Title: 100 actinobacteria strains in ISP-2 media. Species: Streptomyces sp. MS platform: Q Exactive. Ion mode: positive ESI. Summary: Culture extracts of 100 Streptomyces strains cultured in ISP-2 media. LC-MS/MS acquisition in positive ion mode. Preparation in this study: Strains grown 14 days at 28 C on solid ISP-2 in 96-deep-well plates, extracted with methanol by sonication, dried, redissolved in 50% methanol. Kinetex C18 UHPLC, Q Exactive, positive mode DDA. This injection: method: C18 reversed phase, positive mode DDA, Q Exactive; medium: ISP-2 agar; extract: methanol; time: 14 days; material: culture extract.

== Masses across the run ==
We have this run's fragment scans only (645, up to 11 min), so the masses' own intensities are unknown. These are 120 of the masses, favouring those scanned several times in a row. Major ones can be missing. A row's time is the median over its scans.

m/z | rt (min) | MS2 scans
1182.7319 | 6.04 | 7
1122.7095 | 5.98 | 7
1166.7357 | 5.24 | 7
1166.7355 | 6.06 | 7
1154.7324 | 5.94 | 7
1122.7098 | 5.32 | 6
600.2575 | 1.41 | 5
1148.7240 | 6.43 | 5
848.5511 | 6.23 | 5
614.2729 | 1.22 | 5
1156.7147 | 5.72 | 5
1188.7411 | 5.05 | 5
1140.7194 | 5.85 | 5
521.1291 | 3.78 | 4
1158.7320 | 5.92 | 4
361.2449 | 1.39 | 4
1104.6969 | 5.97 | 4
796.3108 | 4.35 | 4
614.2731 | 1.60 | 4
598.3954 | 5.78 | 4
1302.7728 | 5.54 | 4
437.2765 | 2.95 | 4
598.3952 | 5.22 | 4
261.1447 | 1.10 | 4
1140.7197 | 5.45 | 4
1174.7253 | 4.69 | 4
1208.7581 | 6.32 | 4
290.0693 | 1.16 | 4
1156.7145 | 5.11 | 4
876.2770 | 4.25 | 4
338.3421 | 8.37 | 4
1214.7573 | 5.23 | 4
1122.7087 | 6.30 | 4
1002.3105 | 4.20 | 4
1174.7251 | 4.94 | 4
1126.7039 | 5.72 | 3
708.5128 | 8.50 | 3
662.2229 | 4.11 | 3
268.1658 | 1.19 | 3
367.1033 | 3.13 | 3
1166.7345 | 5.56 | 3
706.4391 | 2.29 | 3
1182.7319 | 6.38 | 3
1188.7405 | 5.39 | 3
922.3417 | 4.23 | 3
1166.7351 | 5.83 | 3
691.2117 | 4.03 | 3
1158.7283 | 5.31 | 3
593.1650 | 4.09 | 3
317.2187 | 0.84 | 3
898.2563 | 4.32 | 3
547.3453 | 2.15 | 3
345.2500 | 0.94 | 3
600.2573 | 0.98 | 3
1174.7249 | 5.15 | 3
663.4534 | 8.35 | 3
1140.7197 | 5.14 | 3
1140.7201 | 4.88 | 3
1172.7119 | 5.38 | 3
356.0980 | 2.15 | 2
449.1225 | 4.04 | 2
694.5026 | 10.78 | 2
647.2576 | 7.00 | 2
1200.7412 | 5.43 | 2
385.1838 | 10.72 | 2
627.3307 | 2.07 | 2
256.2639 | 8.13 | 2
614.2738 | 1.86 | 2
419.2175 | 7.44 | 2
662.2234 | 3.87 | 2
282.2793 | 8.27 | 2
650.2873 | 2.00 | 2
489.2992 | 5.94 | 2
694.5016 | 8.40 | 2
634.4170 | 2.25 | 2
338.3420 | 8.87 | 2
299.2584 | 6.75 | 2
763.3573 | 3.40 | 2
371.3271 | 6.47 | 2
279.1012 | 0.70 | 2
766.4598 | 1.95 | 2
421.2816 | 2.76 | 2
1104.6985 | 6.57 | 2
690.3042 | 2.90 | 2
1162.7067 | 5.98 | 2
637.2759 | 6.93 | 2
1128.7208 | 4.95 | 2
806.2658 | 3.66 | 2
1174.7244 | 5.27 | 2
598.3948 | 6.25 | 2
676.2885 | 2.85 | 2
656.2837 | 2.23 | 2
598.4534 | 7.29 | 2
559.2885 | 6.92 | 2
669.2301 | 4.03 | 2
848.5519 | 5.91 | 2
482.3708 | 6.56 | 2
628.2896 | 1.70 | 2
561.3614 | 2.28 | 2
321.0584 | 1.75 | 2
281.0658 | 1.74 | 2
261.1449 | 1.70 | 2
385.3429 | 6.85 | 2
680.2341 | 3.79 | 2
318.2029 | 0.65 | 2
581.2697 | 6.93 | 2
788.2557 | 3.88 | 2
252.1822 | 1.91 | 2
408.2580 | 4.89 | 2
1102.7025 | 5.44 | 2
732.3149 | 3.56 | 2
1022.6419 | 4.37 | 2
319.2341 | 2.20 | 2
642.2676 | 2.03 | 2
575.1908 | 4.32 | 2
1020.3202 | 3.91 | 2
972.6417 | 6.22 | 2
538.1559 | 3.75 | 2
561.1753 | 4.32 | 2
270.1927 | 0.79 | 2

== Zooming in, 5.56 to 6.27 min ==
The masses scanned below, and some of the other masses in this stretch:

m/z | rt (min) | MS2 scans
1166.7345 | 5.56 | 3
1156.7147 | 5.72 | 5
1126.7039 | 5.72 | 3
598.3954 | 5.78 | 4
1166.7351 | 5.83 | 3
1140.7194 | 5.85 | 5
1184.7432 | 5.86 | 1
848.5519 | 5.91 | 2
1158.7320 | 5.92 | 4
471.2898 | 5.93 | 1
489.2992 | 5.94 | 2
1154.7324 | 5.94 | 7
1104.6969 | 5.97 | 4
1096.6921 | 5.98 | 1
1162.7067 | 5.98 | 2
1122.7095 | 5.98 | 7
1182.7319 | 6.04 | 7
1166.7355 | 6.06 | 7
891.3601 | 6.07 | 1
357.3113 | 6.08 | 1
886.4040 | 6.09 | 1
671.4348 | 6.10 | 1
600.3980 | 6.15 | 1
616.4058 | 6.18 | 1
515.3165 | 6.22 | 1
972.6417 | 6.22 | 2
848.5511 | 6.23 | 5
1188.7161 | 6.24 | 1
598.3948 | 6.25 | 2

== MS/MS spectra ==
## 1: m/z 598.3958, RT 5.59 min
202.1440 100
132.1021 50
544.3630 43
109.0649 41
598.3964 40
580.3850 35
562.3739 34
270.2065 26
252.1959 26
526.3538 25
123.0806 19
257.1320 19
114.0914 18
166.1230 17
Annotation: Composition C32H56NO9+; not identified further.
Annotated peaks:
- 598.3964 C32H56NO9+ precursor
- 580.3850 C32H54NO8+ (loss of H2O)
- 562.3739 C32H52NO7+ (loss of 2 H2O)
- 544.3630 C32H50NO6+ (loss of 3 H2O)
- 526.3538 C32H48NO5+
- 270.2065 C15H28NO3+
- 257.1320 C20H17+
- 252.1959 C15H26NO2+
- 202.1440 C10H20NO3+
- 166.1230 C10H16NO+
- 132.1021 C6H14NO2+
- 123.0806 C8H11O+
- 114.0914 C6H12NO+
- 109.0649 C7H9O+

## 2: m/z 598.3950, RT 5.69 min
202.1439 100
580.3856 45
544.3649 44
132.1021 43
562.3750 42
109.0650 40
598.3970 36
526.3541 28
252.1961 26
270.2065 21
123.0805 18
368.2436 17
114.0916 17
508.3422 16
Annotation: Likely formula C32H55NO9 ([M+H]+, ion C32H56NO9+).
Annotated peaks:
- 598.3970 C32H56NO9+ precursor
- 580.3856 C32H54NO8+ (loss of H2O)
- 562.3750 C32H52NO7+ (loss of 2 H2O)
- 544.3649 C32H50NO6+ (loss of 3 H2O)
- 526.3541 C32H48NO5+
- 508.3422 C32H46NO4+
- 368.2436 C20H34NO5+
- 270.2065 C15H28NO3+
- 252.1961 C15H26NO2+
- 202.1439 C10H20NO3+
- 132.1021 C6H14NO2+
- 123.0805 C8H11O+
- 114.0916 C6H12NO+
- 109.0650 C7H9O+

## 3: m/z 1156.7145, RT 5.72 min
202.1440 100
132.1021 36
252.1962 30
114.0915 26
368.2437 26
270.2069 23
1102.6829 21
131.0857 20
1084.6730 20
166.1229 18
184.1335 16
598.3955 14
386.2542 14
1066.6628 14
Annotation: Precursor loses 3 H2O to 1102.6829. Low-mass fragments fit 166.1229 C10H16NO+, 132.1021 C6H14NO2+, 131.0857 C10H11+, 114.0915 C6H12NO+. No formula scored well. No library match.

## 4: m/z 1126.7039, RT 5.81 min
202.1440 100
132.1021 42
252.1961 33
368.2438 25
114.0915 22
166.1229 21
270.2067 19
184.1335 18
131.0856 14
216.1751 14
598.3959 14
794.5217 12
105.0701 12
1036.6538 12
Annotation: Low-mass fragments fit 166.1229 C10H16NO+, 132.1021 C6H14NO2+, 131.0856 C10H11+, 114.0915 C6H12NO+, 105.0701 C8H9+. No formula scored well. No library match.

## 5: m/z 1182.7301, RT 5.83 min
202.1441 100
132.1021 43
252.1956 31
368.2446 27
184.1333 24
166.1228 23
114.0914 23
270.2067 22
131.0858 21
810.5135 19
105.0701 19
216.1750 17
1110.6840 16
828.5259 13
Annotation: Ion formula probably C59H105N3NaO19+. This ion alone may not settle the call.
Annotated peaks:
- 368.2446 C20H34NO5+
- 270.2067 C15H28NO3+
- 252.1956 C15H26NO2+
- 216.1750 C15H22N+
- 202.1441 C10H20NO3+
- 184.1333 C10H18NO2+
- 166.1228 C10H16NO+
- 132.1021 C6H14NO2+
- 131.0858 C10H11+
- 114.0914 C6H12NO+
- 105.0701 C8H9+

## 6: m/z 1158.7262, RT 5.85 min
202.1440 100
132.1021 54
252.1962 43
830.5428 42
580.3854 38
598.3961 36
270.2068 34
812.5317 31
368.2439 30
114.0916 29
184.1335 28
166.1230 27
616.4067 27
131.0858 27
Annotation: Ion formula probably C64H104NO17+. This ion alone may not settle the call.
Annotated peaks:
- 812.5317 C47H74NO10+
- 368.2439 C20H34NO5+
- 270.2068 C15H28NO3+
- 252.1962 C15H26NO2+
- 202.1440 C10H20NO3+
- 184.1335 C10H18NO2+
- 166.1230 C10H16NO+
- 132.1021 C6H14NO2+
- 131.0858 C10H11+
- 114.0916 C6H12NO+

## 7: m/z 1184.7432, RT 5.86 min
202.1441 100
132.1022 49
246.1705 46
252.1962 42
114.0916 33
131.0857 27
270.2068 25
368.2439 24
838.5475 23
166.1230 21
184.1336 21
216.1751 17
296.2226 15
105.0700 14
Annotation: Ion formula probably C66H106NO17+. This ion alone may not settle the call.
Annotated peaks:
- 838.5475 C49H76NO10+
- 368.2439 C20H34NO5+
- 296.2226 C17H30NO3+
- 270.2068 C15H28NO3+
- 252.1962 C15H26NO2+
- 246.1705 C12H24NO4+
- 216.1751 C15H22N+
- 202.1441 C10H20NO3+
- 184.1336 C10H18NO2+
- 166.1230 C10H16NO+
- 132.1022 C6H14NO2+
- 131.0857 C10H11+
- 114.0916 C6H12NO+
- 105.0700 C8H9+

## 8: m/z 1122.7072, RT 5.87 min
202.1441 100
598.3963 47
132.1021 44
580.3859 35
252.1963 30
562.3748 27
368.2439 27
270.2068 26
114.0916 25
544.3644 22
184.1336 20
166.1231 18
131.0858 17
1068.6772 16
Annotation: [M+H-H2O]+ of C64H101NO16; a weak lead is Linearmycin A, CC(=CC=CC=CC=CCCC=CC(C)C(O)C(C)C(O)C=CC=CC=CC=CC=CCC(O)C(C)C(=O)CC(O)CC(O)CC(O)C=CCC(O)CC(O)CC(O)CC(O)C=CCC(O)C=CCC(O)CC(O)CCCN)C(=O)O or something close to it.
Annotated peaks:
- 1068.6772 C64H94NO12+ (loss of 3 H2O)
- 368.2439 C20H34NO5+
- 270.2068 C15H28NO3+
- 252.1963 C15H26NO2+
- 202.1441 C10H20NO3+
- 184.1336 C10H18NO2+
- 166.1231 C10H16NO+
- 132.1021 C6H14NO2+
- 131.0858 C10H11+
- 114.0916 C6H12NO+
Possible structures for C64H101NO16 [M+H-H2O]+ (probability):
- Linearmycin A, CC(=CC=CC=CC=CCCC=CC(C)C(O)C(C)C(O)C=CC=CC=CC=CC=CCC(O)C(C)C(=O)CC(O)CC(O)CC(O)C=CCC(O)CC(O)CC(O)CC(O)C=CCC(O)C=CCC(O)CC(O)CCCN)C(=O)O, p=18%
- other, p=82%

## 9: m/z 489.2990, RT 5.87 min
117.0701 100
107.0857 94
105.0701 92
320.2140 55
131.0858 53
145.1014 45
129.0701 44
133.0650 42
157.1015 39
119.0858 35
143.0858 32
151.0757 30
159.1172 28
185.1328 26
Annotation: Ion formula probably C32H41O4+.
Annotated peaks:
- 320.2140 C23H28O+•
- 185.1328 C14H17+
- 159.1172 C12H15+
- 157.1015 C12H13+
- 151.0757 C9H11O2+
- 145.1014 C11H13+
- 143.0858 C11H11+
- 133.0650 C9H9O+
- 131.0858 C10H11+
- 129.0701 C10H9+
- 119.0858 C9H11+
- 117.0701 C9H9+
- 107.0857 C8H11+
- 105.0701 C8H9+

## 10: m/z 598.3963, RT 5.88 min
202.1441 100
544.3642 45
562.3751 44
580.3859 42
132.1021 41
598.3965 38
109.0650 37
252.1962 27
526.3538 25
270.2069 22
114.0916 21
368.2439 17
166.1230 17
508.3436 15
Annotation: Likely formula C32H55NO9 ([M+H]+, ion C32H56NO9+).
Annotated peaks:
- 598.3965 C32H56NO9+ precursor
- 580.3859 C32H54NO8+ (loss of H2O)
- 562.3751 C32H52NO7+ (loss of 2 H2O)
- 544.3642 C32H50NO6+ (loss of 3 H2O)
- 526.3538 C32H48NO5+
- 508.3436 C32H46NO4+
- 368.2439 C20H34NO5+
- 270.2069 C15H28NO3+
- 252.1962 C15H26NO2+
- 202.1441 C10H20NO3+
- 166.1230 C10H16NO+
- 132.1021 C6H14NO2+
- 114.0916 C6H12NO+
- 109.0650 C7H9O+

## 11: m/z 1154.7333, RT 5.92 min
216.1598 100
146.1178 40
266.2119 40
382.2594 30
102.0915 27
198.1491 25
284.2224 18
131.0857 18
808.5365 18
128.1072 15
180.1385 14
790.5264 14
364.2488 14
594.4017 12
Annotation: Low-mass fragments fit 146.1178 C7H16NO2+, 131.0857 C10H11+, 128.1072 C7H14NO+, 102.0915 C5H12NO+. No formula scored well. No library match.

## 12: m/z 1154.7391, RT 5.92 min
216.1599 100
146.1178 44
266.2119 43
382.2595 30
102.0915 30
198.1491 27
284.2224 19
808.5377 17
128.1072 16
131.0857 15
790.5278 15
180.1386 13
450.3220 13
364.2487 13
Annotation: Low-mass fragments fit 146.1178 C7H16NO2+, 131.0857 C10H11+, 128.1072 C7H14NO+, 102.0915 C5H12NO+. No formula scored well. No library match.

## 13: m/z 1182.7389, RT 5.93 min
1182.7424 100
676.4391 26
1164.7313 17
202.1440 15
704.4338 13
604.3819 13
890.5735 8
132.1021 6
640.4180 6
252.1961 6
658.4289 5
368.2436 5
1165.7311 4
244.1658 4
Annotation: Precursor loses H2O to 1164.7313. Low-mass fragments fit 132.1021 C6H14NO2+. No formula scored well. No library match.

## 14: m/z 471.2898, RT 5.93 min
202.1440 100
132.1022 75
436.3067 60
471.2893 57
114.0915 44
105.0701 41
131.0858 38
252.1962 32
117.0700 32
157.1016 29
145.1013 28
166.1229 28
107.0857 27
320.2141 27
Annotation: Ion formula probably C32H39O3+. This ion alone may not settle the call.

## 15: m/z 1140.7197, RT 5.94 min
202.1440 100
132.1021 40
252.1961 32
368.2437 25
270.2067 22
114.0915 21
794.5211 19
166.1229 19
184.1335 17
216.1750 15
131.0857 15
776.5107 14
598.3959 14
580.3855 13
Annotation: [M+H]+ of C64H101NO16; a weak lead is Linearmycin A, CC(=CC=CC=CC=CCCC=CC(C)C(O)C(C)C(O)C=CC=CC=CC=CC=CCC(O)C(C)C(=O)CC(O)CC(O)CC(O)C=CCC(O)CC(O)CC(O)CC(O)C=CCC(O)C=CCC(O)CC(O)CCCN)C(=O)O or something close to it.
Annotated peaks:
- 794.5211 C47H72NO9+
- 776.5107 C47H70NO8+
- 368.2437 C20H34NO5+
- 270.2067 C15H28NO3+
- 252.1961 C15H26NO2+
- 216.1750 C15H22N+
- 202.1440 C10H20NO3+
- 184.1335 C10H18NO2+
- 166.1229 C10H16NO+
- 132.1021 C6H14NO2+
- 131.0857 C10H11+
- 114.0915 C6H12NO+
Possible structures for C64H101NO16 [M+H]+ (probability):
- Linearmycin A, CC(=CC=CC=CC=CCCC=CC(C)C(O)C(C)C(O)C=CC=CC=CC=CC=CCC(O)C(C)C(=O)CC(O)CC(O)CC(O)C=CCC(O)CC(O)CC(O)CC(O)C=CCC(O)C=CCC(O)CC(O)CCCN)C(=O)O, p=11%
- other, p=89%

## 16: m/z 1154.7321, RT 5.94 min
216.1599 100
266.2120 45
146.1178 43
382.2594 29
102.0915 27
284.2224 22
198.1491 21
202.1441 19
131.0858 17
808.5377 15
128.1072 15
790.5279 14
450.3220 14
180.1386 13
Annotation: Low-mass fragments fit 146.1178 C7H16NO2+, 131.0858 C10H11+, 128.1072 C7H14NO+, 102.0915 C5H12NO+. No formula scored well. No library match.

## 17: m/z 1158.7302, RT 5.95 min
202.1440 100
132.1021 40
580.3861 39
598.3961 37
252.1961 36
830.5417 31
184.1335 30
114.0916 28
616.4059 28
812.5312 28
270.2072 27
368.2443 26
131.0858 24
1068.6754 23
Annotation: Ion formula probably C64H104NO17+. This ion alone may not settle the call.
Annotated peaks:
- 1068.6754 C64H94NO12+
- 830.5417 C47H76NO11+
- 812.5312 C47H74NO10+
- 368.2443 C20H34NO5+
- 270.2072 C15H28NO3+
- 252.1961 C15H26NO2+
- 202.1440 C10H20NO3+
- 184.1335 C10H18NO2+
- 132.1021 C6H14NO2+
- 131.0858 C10H11+
- 114.0916 C6H12NO+

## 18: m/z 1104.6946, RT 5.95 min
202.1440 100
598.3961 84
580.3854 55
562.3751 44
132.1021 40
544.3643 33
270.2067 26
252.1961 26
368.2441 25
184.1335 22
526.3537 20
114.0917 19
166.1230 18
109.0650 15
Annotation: Elutes with scan 8, and the two masses fit one molecule, C64H101NO16, as [M+H-H2O]+ there and [M+H-2H2O]+ here. So this ion is probably C64H98NO14+.
Annotated peaks:
- 368.2441 C20H34NO5+
- 270.2067 C15H28NO3+
- 252.1961 C15H26NO2+
- 202.1440 C10H20NO3+
- 184.1335 C10H18NO2+
- 166.1230 C10H16NO+
- 132.1021 C6H14NO2+
- 114.0917 C6H12NO+
- 109.0650 C7H9O+

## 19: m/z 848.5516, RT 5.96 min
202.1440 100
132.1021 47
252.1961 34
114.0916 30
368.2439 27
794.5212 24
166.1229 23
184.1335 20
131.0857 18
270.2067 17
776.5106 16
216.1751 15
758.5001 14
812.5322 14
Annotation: Likely formula C47H77NO12 ([M+H]+, ion C47H78NO12+).
Annotated peaks:
- 812.5322 C47H74NO10+ (loss of 2 H2O)
- 794.5212 C47H72NO9+ (loss of 3 H2O)
- 776.5106 C47H70NO8+
- 758.5001 C47H68NO7+
- 368.2439 C20H34NO5+
- 270.2067 C15H28NO3+
- 252.1961 C15H26NO2+
- 216.1751 C15H22N+
- 202.1440 C10H20NO3+
- 184.1335 C10H18NO2+
- 166.1229 C10H16NO+
- 132.1021 C6H14NO2+
- 131.0857 C10H11+
- 114.0916 C6H12NO+

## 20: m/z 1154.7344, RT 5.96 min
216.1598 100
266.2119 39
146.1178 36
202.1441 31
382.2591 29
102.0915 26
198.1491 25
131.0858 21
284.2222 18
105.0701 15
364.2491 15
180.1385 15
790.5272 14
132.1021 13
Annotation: Low-mass fragments fit 146.1178 C7H16NO2+, 132.1021 C6H14NO2+, 131.0858 C10H11+, 105.0701 C8H9+, 102.0915 C5H12NO+. No formula scored well. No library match.

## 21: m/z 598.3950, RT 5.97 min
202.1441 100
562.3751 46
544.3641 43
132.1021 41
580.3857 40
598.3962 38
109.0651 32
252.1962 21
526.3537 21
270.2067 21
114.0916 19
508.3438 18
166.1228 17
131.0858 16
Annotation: Composition C32H56NO9+; not identified further.
Annotated peaks:
- 598.3962 C32H56NO9+ precursor
- 580.3857 C32H54NO8+ (loss of H2O)
- 562.3751 C32H52NO7+ (loss of 2 H2O)
- 544.3641 C32H50NO6+ (loss of 3 H2O)
- 526.3537 C32H48NO5+
- 508.3438 C32H46NO4+
- 270.2067 C15H28NO3+
- 252.1962 C15H26NO2+
- 202.1441 C10H20NO3+
- 166.1228 C10H16NO+
- 132.1021 C6H14NO2+
- 131.0858 C10H11+
- 114.0916 C6H12NO+
- 109.0651 C7H9O+

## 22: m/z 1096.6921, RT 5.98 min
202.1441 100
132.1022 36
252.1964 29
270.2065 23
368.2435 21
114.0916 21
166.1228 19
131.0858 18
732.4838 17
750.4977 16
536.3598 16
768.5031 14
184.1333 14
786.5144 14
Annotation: Low-mass fragments fit 166.1228 C10H16NO+, 132.1022 C6H14NO2+, 131.0858 C10H11+, 114.0916 C6H12NO+. No formula scored well. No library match.

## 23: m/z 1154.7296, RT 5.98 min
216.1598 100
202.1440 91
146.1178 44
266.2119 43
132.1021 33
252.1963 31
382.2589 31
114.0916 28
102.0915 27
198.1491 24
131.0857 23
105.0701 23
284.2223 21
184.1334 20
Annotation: Low-mass fragments fit 146.1178 C7H16NO2+, 132.1021 C6H14NO2+, 131.0857 C10H11+, 114.0916 C6H12NO+, 105.0701 C8H9+, 102.0915 C5H12NO+. No formula scored well. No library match.

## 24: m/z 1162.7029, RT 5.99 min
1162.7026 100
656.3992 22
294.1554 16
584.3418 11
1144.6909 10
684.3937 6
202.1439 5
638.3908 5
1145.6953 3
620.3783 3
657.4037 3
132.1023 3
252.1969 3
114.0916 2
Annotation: Likely formula C64H101NO16 ([M+Na]+, ion C64H101NNaO16+). This ion alone may not settle the call.
Annotated peaks:
- 1162.7026 C64H101NNaO16+ precursor
- 1144.6909 C64H99NNaO15+ (loss of H2O)
- 294.1554 C12H24NO7+
- 252.1969 C15H26NO2+
- 202.1439 C10H20NO3+
- 132.1023 C6H14NO2+
- 114.0916 C6H12NO+

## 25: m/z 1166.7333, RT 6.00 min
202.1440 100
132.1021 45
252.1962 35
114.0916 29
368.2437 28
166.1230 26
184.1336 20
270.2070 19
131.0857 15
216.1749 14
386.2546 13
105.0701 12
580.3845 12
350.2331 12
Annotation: [M+H]+ of C66H103NO16; a weak lead is Linearmycin B, CC(=CC=CC=CC=CC=CCCC=CC(C)C(O)C(C)C(O)C=CC=CC=CC=CC=CCC(O)C(C)C(=O)CC(O)CC(O)CC(O)C=CCC(O)CC(O)CC(O)CC(O)C=CCC(O)C=CCC(O)CC(O)CCCN)C(=O)O or something close to it.
Annotated peaks:
- 386.2546 C20H36NO6+
- 368.2437 C20H34NO5+
- 350.2331 C20H32NO4+
- 270.2070 C15H28NO3+
- 252.1962 C15H26NO2+
- 216.1749 C15H22N+
- 202.1440 C10H20NO3+
- 184.1336 C10H18NO2+
- 166.1230 C10H16NO+
- 132.1021 C6H14NO2+
- 131.0857 C10H11+
- 114.0916 C6H12NO+
- 105.0701 C8H9+
Possible structures for C66H103NO16 [M+H]+ (probability):
- Linearmycin B, CC(=CC=CC=CC=CC=CCCC=CC(C)C(O)C(C)C(O)C=CC=CC=CC=CC=CCC(O)C(C)C(=O)CC(O)CC(O)CC(O)C=CCC(O)CC(O)CC(O)CC(O)C=CCC(O)C=CCC(O)CC(O)CCCN)C(=O)O, p=37%
- other, p=63%

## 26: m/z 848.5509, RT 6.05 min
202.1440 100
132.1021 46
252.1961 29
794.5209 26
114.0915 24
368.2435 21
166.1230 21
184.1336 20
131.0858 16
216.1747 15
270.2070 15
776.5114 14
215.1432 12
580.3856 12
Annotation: Likely formula C47H77NO12 ([M+H]+, ion C47H78NO12+).
Annotated peaks:
- 794.5209 C47H72NO9+ (loss of 3 H2O)
- 776.5114 C47H70NO8+
- 580.3856 C32H54NO8+
- 368.2435 C20H34NO5+
- 270.2070 C15H28NO3+
- 252.1961 C15H26NO2+
- 216.1747 C15H22N+
- 215.1432 C15H19O+
- 202.1440 C10H20NO3+
- 184.1336 C10H18NO2+
- 166.1230 C10H16NO+
- 132.1021 C6H14NO2+
- 131.0858 C10H11+
- 114.0915 C6H12NO+

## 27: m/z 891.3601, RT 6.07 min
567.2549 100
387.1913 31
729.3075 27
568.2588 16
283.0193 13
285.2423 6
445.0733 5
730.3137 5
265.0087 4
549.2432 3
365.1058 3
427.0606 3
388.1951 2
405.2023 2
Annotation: Precursor loses C6H10O5 to 729.3075, C12H20O10 to 567.2549. No formula scored well. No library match.

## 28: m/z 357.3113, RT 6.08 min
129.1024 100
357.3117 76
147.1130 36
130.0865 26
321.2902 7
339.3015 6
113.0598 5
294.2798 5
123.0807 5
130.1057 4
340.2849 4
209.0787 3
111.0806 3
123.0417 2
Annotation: [M+H]+ of C20H40N2O3; a weak lead is Lys-C14:0, CCCCCCCCCCCCCC(=O)NC(CCCCN)C(=O)O or something close to it. Class: Carboxylic acids and derivatives.
Annotated peaks:
- 357.3117 C20H41N2O3+ precursor
- 339.3015 C20H39N2O2+ (loss of H2O)
- 321.2902 C20H37N2O+ (loss of 2 H2O)
- 294.2798 C19H36NO+ (loss of CH5NO2)
- 147.1130 C6H15N2O2+
- 130.0865 C6H12NO2+
- 129.1024 C6H13N2O+
- 123.0807 C8H11O+
- 113.0598 C6H9O2+
Possible structures for C20H40N2O3 [M+H]+ (probability):
- Lys-C14:0, CCCCCCCCCCCCCC(=O)NC(CCCCN)C(=O)O, p=32%
- N6-myristoyl lysine, CCCCCCCCCCCCCC(=O)NCCCCC(N)C(=O)O, p=3%
- other, p=65%

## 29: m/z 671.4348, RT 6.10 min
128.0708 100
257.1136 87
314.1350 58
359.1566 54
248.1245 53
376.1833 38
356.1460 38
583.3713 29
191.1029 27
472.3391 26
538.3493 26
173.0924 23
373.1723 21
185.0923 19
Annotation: Low-mass fragments fit 128.0708 C6H10NO2+. No formula scored well. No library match.

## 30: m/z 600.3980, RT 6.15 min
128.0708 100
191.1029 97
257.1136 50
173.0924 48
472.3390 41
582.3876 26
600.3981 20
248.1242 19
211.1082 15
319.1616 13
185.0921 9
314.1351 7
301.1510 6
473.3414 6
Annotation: Precursor loses H2O to 582.3876. Low-mass fragments fit 128.0708 C6H10NO2+. Ranked ion formulas (unconfirmed): C34H54N3O6+, score 0.10. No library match.

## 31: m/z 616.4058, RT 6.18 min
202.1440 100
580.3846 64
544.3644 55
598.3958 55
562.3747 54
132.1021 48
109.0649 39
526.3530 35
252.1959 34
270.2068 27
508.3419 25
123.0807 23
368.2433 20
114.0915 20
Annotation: Ion formula probably C32H58NO10+. This ion alone may not settle the call.
Annotated peaks:
- 598.3958 C32H56NO9+ (loss of H2O)
- 580.3846 C32H54NO8+ (loss of 2 H2O)
- 562.3747 C32H52NO7+ (loss of 3 H2O)
- 544.3644 C32H50NO6+
- 526.3530 C32H48NO5+
- 508.3419 C29H48O7+•
- 368.2433 C20H34NO5+
- 270.2068 C15H28NO3+
- 252.1959 C15H26NO2+
- 202.1440 C10H20NO3+
- 132.1021 C6H14NO2+
- 123.0807 C8H11O+
- 114.0915 C6H12NO+
- 109.0649 C7H9O+

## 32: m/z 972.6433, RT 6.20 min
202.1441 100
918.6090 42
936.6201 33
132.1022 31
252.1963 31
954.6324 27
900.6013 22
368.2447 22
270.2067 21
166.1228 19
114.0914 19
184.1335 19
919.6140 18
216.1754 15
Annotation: Precursor loses H2O to 954.6324, 2 H2O to 936.6201, 3 H2O to 918.6090. Low-mass fragments fit 166.1228 C10H16NO+, 132.1022 C6H14NO2+, 114.0914 C6H12NO+. No formula scored well. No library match.

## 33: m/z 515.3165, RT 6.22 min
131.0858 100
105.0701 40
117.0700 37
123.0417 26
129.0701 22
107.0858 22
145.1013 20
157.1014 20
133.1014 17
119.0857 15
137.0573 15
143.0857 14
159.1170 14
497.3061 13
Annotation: Precursor loses H2O to 497.3061. Ranked ion formulas (unconfirmed): C34H43O4+, score 0.74; C29H48NaO4S+, score 0.20. If C34H43O4+: fragment formulas: 497.3061 C34H41O3+, 159.1170 C12H15+, 157.1014 C12H13+, 145.1013 C11H13+, 143.0857 C11H11+, 133.1014 C10H13+, 131.0858 C10H11+, 129.0701 C10H9+, 119.0857 C9H11+, 117.0700 C9H9+, 107.0858 C8H11+, 105.0701 C8H9+. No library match.

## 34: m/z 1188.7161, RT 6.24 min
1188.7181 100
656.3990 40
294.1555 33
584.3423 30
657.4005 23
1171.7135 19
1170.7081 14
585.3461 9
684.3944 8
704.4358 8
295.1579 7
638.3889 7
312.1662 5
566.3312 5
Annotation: Ion formula probably C66H103NNaO16+. This ion alone may not settle the call.

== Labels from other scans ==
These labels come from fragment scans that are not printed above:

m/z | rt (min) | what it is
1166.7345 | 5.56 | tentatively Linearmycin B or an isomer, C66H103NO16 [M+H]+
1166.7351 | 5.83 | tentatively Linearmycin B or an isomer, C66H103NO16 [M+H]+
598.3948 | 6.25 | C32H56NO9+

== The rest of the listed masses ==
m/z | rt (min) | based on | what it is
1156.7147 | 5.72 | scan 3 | unknown
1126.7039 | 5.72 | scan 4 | unknown
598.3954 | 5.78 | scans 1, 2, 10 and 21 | probably C32H55NO9 [M+H]+
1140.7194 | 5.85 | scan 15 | tentatively Linearmycin A or an isomer, C64H101NO16 [M+H]+
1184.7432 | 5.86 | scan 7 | tentatively C66H106NO17+
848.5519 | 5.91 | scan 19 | probably C47H77NO12 [M+H]+
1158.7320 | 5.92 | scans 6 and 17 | tentatively C64H104NO17+
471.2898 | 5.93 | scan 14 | tentatively C32H39O3+
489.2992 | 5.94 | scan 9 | tentatively C32H41O4+
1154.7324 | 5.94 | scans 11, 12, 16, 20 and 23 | unknown
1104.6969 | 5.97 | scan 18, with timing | probably [M+H-2H2O]+ of the molecule that gives 1122.7095 (tentatively Linearmycin A or an isomer)
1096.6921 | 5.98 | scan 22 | unknown
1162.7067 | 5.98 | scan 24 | probably C64H101NO16 [M+Na]+
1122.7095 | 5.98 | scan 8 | tentatively Linearmycin A or an isomer, C64H101NO16 [M+H-H2O]+
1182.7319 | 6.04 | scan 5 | tentatively C59H105N3NaO19+
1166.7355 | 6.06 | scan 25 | tentatively Linearmycin B or an isomer, C66H103NO16 [M+H]+
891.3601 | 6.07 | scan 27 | unknown
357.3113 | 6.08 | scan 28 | tentatively Lys-C14:0 or an isomer, C20H40N2O3 [M+H]+
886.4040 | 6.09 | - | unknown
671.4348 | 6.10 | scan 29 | unknown
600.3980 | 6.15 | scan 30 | unknown
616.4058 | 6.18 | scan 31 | tentatively C32H58NO10+
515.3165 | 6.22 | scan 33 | unknown
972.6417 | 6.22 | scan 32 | unknown
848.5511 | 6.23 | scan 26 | probably C47H77NO12 [M+H]+
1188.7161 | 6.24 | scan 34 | tentatively C66H103NNaO16+

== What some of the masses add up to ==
- At 5.98 min, 2 masses probably come from one molecule, tentatively Linearmycin A or an isomer (C64H101NO16): 1122.7095 [M+H-H2O]+ and 1104.6969 [M+H-2H2O]+.